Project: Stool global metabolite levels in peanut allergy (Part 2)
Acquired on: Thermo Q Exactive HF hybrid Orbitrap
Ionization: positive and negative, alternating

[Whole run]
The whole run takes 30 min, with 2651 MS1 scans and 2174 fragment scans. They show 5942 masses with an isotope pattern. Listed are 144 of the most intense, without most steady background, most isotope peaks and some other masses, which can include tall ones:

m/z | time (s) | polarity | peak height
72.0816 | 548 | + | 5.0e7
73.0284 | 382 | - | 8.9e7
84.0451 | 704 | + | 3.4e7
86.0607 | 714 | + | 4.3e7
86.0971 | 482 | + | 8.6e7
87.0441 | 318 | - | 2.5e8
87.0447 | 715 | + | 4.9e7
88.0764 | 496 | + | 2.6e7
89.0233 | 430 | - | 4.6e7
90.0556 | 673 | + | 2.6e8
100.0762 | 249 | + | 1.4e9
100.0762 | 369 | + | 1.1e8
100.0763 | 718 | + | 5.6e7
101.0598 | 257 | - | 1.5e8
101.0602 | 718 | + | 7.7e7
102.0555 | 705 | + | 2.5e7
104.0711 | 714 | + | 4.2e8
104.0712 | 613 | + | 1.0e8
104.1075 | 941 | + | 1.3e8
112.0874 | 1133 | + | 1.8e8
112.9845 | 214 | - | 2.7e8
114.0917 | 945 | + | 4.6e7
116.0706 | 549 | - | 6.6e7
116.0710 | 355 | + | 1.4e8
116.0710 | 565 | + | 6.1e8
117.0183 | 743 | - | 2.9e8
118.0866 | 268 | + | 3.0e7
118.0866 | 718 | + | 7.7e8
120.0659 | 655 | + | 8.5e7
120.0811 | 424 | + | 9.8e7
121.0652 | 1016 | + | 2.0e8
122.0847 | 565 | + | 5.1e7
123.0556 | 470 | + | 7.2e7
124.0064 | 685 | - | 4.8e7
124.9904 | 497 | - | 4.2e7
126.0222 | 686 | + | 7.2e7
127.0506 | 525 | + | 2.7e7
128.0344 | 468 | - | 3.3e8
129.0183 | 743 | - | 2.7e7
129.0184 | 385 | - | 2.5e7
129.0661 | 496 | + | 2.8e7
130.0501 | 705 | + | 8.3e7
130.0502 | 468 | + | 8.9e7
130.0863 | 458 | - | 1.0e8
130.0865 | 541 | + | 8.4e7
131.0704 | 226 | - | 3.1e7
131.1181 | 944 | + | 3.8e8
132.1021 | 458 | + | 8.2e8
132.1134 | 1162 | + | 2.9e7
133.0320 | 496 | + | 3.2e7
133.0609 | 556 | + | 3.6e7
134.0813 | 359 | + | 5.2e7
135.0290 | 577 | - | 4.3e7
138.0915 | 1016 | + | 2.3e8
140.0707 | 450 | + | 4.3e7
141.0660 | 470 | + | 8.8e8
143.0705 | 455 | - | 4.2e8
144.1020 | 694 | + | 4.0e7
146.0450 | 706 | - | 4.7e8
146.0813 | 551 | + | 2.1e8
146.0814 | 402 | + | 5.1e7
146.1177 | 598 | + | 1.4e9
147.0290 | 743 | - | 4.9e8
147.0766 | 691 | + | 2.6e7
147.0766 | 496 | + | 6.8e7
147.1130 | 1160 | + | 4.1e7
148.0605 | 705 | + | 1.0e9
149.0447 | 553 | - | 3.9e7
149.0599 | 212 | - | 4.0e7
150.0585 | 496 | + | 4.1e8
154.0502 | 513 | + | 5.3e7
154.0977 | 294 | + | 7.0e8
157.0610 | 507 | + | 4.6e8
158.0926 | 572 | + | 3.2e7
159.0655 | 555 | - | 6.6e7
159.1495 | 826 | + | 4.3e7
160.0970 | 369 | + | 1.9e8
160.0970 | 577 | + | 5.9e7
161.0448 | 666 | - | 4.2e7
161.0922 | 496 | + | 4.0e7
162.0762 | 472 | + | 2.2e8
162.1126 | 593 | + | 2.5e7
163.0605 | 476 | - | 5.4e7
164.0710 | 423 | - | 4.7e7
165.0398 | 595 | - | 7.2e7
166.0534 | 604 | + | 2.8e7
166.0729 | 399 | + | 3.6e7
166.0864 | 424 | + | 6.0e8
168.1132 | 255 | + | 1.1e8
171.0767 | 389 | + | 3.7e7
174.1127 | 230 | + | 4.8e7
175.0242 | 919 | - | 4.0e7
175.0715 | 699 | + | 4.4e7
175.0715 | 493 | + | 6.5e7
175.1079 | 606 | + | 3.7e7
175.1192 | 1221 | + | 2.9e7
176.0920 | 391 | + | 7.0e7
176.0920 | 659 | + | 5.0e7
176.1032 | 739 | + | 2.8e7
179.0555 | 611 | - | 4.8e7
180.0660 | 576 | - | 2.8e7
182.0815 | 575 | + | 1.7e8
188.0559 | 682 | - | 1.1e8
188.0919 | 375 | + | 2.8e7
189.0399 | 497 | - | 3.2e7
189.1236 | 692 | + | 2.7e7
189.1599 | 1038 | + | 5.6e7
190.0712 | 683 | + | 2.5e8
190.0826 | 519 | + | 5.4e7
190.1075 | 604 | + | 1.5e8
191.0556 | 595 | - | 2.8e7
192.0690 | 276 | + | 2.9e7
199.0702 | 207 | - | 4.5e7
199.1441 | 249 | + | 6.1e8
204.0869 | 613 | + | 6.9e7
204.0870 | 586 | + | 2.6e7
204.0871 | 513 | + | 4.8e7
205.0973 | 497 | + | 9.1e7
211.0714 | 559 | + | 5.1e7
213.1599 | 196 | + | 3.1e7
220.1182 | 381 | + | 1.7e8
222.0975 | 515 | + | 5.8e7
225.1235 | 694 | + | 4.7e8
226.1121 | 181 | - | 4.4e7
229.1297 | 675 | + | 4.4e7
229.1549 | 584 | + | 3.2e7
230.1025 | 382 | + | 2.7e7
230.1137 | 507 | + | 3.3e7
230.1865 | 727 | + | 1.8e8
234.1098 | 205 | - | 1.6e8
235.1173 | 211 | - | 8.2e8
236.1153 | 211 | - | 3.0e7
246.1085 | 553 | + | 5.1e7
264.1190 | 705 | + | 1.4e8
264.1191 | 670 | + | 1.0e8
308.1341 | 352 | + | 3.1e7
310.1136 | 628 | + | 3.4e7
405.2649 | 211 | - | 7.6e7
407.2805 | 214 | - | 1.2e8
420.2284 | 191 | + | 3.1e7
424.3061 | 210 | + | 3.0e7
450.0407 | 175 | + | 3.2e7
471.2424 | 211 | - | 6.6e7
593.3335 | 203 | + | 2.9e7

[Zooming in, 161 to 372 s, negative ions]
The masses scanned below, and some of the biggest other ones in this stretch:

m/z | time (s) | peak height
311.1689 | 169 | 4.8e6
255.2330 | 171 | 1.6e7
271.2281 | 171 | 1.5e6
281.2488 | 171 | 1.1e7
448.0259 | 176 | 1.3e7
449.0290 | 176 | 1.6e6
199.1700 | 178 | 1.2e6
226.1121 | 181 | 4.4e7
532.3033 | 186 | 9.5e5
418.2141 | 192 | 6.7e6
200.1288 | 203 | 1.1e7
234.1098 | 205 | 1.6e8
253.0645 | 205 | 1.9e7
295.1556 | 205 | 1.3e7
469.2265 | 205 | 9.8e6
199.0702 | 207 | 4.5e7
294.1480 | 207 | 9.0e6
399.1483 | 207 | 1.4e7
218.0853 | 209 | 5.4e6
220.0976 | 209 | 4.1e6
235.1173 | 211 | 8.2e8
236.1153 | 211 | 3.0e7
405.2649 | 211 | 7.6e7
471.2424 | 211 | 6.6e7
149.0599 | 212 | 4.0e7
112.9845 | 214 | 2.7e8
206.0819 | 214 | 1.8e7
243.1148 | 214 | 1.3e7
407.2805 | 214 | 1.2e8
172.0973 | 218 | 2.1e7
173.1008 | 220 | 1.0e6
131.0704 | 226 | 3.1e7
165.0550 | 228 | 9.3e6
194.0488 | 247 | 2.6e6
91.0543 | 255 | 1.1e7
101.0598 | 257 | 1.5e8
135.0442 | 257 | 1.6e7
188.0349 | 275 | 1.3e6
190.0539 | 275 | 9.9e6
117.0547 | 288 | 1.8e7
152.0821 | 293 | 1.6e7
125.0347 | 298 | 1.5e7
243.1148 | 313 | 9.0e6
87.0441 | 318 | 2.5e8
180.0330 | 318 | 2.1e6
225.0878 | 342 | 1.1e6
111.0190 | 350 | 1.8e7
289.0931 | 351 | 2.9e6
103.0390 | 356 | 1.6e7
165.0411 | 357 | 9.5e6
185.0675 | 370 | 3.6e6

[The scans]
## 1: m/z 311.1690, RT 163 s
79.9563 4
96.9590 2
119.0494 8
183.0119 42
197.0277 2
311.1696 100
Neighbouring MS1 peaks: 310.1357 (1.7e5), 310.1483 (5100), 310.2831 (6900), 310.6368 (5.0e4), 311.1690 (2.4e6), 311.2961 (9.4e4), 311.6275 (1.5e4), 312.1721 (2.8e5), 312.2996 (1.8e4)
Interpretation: Ion C17H27O3S-, likely [M-H]- of C17H28O3S; structure open. Likely class: Benzene and substituted derivatives.
Possible structures for C17H28O3S [M-H]- (probability): 4-undecan-3-ylbenzenesulfonic acid, CCCCCCCCC(CC)c1ccc(S(=O)(=O)O)cc1, p=0.13 | 4-undecan-6-ylbenzenesulfonic acid, CCCCCC(CCCCC)c1ccc(S(=O)(=O)O)cc1, p=0.11 | C11-LAS, CCCCCCC(CCCC)c1ccc(S(=O)(=O)O)cc1, p=0.07 | 4-undecan-2-ylbenzenesulfonic acid, CCCCCCCCCC(C)c1ccc(S(=O)(=O)O)cc1, p=0.07 | other, p=0.62
Peak formulas, by exact mass: m/z 183.0119 C8H7O3S- | m/z 197.0277 C9H9O3S- | m/z 311.1696 C17H27O3S- precursor

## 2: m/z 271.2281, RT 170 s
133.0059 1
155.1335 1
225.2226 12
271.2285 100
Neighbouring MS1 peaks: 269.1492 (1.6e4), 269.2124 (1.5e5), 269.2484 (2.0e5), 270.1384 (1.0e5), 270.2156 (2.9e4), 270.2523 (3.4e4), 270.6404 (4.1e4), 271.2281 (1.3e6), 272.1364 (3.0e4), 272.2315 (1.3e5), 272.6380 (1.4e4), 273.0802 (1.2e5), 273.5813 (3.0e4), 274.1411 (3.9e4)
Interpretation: The ion is C16H31O3-.
Peak formulas, by exact mass: m/z 225.2226 C15H29O- (CH2O2 lost) | m/z 271.2285 C16H31O3- precursor

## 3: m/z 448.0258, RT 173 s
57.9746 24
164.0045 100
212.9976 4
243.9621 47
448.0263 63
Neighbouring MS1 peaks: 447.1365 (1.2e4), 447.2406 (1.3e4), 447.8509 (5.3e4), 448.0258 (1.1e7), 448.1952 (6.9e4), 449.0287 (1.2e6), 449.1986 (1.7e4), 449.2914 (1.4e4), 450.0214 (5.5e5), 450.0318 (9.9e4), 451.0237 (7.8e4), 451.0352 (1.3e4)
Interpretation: [M-H]- of C16H14F3N3O5S2; a weak lead is Cc1c(OCC(F)(F)F)ccnc1CSc1nc2c(OS(=O)(=O)O)cccc2[nH]1 or something close to it. Likely class: Benzimidazoles.
Possible structures for C16H14F3N3O5S2 [M-H]- (probability): Cc1c(OCC(F)(F)F)ccnc1CSc1nc2c(OS(=O)(=O)O)cccc2[nH]1, p=0.35 | Cc1c(OCC(F)(F)F)ccnc1CSc1nc2ccc(OS(=O)(=O)O)cc2[nH]1, p=0.26 | other, p=0.39

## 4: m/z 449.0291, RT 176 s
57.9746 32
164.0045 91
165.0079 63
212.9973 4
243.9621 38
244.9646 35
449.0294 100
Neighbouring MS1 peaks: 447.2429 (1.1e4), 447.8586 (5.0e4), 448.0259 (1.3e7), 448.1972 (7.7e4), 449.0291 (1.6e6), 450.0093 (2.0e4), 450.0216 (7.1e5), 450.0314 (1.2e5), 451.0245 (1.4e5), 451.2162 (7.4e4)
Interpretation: [M-H]- of C16H14F3N3O5S2; a weak lead is Cc1c(OCC(F)(F)F)ccnc1CSc1nc2c(OS(=O)(=O)O)cccc2[nH]1 or something close to it. Likely class: Benzimidazoles. What was isolated is the M+1 isotope of that ion.

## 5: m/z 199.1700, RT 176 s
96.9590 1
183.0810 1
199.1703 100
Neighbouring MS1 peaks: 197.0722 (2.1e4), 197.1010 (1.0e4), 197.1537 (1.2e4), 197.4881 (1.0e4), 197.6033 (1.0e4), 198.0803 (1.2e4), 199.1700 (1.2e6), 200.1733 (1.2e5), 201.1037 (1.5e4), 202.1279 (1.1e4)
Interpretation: Ion formula probably C12H23O2-. A better scan would help confirm this.

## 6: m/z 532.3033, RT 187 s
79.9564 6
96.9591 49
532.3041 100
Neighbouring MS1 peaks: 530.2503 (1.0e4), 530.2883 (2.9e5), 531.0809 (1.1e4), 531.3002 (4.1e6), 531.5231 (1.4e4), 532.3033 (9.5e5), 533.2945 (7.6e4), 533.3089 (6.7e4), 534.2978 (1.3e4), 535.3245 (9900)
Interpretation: The ion is C27H47O8S-. What was isolated is the M+1 isotope of that ion.

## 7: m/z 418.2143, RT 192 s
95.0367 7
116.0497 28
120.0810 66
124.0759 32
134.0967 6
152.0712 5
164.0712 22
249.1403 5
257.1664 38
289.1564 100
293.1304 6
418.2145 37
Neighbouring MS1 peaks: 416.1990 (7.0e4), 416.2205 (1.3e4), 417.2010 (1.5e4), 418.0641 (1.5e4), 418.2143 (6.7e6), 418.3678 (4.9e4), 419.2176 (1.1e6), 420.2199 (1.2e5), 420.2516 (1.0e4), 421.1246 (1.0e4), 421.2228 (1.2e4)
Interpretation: Ion C25H28N3O3-, likely [M-H]- of C25H29N3O3; structure open.
Peak formulas, by exact mass: m/z 152.0712 C8H10NO2- | m/z 164.0712 C9H10NO2- | m/z 249.1403 C17H17N2- | m/z 257.1664 C16H21N2O- | m/z 289.1564 C16H21N2O3- | m/z 293.1304 C18H17N2O2- | m/z 418.2145 C25H28N3O3- precursor

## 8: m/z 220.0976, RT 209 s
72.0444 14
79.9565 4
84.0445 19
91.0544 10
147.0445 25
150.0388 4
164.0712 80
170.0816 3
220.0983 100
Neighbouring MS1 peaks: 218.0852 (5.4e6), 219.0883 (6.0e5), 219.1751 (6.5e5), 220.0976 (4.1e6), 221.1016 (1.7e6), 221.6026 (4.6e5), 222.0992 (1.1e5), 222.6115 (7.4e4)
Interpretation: Mass differences fit C5H7NO3 to 91.0544. No formula scored well. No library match.

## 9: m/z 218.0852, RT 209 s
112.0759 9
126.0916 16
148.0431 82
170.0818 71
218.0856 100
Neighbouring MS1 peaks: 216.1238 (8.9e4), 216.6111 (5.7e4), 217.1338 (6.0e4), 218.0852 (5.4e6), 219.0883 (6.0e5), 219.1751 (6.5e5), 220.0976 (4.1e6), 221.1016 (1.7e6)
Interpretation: [M-H]- of C9H17NO3S; best candidate, uncertain: Met-C4:0, CCCC(=O)NC(CCSC)C(=O)O. Likely class: Carboxylic acids and derivatives.
Possible structures for C9H17NO3S [M-H]- (probability): Met-C4:0, CCCC(=O)NC(CCSC)C(=O)O, p=0.68 | other, p=0.32
Peak formulas, by exact mass: m/z 148.0431 C5H10NO2S- (C4H6O lost) | m/z 170.0818 C8H12NO3- (CH4S lost) | m/z 218.0856 C9H16NO3S- precursor

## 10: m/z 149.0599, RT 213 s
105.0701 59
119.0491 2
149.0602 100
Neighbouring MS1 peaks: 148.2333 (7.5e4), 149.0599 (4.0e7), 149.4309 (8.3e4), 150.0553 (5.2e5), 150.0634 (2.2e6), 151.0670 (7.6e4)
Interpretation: Ion formula probably C9H9O2-. May be an in-source fragment.

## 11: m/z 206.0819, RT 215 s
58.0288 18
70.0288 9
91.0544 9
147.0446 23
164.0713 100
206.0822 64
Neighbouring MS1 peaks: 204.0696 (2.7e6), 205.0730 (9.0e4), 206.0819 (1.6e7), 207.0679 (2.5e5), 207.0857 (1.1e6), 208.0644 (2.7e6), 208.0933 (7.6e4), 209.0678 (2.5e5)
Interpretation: Level 2: N-acetylphenylalanine | C11H13NO3 | [M-H]- | CC(=O)NC(Cc1ccccc1)C(=O)O. Class: Organic acids and derivatives > Carboxylic acids and derivatives.
Peak formulas, by exact mass: m/z 147.0446 C9H7O2- from *C(Cc1ccccc1)C(=O)O | m/z 164.0713 C9H10NO2- (C2H2O lost) | m/z 206.0822 C11H12NO3- precursor

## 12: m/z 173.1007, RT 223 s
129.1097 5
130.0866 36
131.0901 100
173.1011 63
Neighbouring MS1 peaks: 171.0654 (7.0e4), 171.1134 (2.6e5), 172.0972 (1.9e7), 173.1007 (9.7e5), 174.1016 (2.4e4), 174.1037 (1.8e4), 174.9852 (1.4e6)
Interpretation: Ion formula probably C9H17OS-.
Peak formulas, by exact mass: m/z 131.0901 C7H15S- (C2H2O lost) | m/z 173.1011 C9H17OS- precursor

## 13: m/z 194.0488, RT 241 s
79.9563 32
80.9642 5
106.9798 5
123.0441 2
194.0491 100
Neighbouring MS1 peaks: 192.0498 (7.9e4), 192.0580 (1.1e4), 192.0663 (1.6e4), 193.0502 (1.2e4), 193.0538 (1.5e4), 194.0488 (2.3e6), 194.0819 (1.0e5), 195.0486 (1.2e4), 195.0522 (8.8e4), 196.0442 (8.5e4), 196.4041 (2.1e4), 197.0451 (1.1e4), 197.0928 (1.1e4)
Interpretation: Ion formula probably C6H12NO4S-. This spectrum alone may not be enough to confirm it.

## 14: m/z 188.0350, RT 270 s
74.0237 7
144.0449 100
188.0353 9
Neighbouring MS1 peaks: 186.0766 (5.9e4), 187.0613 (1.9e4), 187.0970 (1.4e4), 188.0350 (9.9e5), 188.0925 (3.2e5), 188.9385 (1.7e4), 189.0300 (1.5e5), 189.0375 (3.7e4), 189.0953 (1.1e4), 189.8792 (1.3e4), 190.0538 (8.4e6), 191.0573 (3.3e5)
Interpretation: Ion formula probably C10H6NO3-.
Peak formulas, by exact mass: m/z 144.0449 C9H6NO- (CO2 lost) | m/z 188.0353 C10H6NO3- precursor

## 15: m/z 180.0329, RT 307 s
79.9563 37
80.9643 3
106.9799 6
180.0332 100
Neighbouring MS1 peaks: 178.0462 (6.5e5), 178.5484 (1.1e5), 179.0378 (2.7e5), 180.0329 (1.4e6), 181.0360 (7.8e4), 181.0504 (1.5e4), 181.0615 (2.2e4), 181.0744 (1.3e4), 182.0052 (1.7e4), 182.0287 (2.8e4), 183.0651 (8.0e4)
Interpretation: Reads as inorganic or metal-containing ion.

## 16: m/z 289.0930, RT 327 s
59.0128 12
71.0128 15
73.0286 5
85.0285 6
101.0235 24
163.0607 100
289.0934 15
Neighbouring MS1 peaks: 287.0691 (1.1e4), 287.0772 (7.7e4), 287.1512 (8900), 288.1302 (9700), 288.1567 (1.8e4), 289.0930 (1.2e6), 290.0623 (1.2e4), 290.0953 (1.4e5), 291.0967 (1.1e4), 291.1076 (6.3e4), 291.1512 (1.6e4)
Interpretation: Ion C12H17O8-, likely [M-H]- of C12H18O8; structure open.
Peak formulas, by exact mass: m/z 163.0607 C6H11O5- | m/z 289.0934 C12H17O8- precursor

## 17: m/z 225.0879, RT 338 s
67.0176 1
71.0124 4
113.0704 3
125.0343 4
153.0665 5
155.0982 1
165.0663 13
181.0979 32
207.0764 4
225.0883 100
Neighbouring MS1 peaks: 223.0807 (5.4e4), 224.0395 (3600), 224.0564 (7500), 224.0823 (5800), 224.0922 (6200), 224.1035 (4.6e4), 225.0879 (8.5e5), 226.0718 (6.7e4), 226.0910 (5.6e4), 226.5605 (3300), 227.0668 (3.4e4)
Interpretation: Mass differences fit H2O to 207.0764, CO2 to 181.0979, C2H4O2 to 165.0663. Candidate ion formulas, none certain: C10H13N2O4-, score 0.84. The first would be C10H14N2O4 as [M-H]-. Assuming C10H13N2O4-: fragment formulas: 181.0979 C9H13N2O2-, 165.0663 C8H9N2O2-, 153.0665 C7H9N2O2-. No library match.

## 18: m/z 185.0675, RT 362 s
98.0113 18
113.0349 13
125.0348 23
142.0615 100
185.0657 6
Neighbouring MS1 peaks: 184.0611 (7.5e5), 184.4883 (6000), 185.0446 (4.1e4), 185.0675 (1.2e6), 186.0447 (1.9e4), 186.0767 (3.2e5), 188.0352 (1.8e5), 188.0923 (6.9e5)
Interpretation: Mass differences fit HNCO to 142.0615. Small ions: 142.0615 C5H8N3O2-. Candidate ion formulas, none certain: C6H9N4O3-, score 0.15. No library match.

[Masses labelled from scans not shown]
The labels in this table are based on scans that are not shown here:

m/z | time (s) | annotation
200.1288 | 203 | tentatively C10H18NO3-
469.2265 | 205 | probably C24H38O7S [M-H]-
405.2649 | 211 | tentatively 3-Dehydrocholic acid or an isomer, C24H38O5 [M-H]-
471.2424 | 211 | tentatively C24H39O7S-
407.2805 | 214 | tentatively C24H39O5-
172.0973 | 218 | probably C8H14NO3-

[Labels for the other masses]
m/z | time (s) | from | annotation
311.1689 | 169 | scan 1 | probably C17H28O3S [M-H]-
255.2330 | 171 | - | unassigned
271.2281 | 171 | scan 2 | C16H31O3-
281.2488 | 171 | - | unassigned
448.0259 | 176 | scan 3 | tentatively Cc1c(OCC(F)(F)F)ccnc1CSc1nc2c(OS(=O)(=O)O)cccc2[nH]1 or an isomer, C16H14F3N3O5S2 [M-H]-
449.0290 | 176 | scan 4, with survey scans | probably an isotope peak of 448.0259
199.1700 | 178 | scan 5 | tentatively C12H23O2-
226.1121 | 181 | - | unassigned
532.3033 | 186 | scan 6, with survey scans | probably an isotope peak of 531.3003
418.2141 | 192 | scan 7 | probably C25H29N3O3 [M-H]-
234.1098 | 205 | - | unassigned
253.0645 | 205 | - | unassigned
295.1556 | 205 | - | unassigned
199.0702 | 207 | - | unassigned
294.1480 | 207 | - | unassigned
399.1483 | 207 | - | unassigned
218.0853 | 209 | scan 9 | tentatively Met-C4:0, C9H17NO3S [M-H]-
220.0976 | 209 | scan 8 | unassigned
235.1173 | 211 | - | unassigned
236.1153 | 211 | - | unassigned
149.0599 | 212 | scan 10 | tentatively C9H9O2-
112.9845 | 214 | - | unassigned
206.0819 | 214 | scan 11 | putatively N-acetylphenylalanine, C11H13NO3 [M-H]-
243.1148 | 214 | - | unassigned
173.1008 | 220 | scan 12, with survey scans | probably an isotope peak of 172.0973, and not the ion that its scan alone suggests
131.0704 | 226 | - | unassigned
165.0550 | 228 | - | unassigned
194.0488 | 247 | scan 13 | tentatively C6H12NO4S-
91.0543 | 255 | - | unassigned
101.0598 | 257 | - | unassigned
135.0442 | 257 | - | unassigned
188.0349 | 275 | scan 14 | tentatively C10H6NO3-
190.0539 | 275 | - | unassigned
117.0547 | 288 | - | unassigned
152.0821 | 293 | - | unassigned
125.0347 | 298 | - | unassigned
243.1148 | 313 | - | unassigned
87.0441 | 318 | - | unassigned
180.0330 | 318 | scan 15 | probably an inorganic or metal-containing ion
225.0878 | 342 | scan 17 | unassigned
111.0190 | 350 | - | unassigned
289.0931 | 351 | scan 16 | probably C12H18O8 [M-H]-
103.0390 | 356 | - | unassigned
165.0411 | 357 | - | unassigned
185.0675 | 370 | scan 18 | unassigned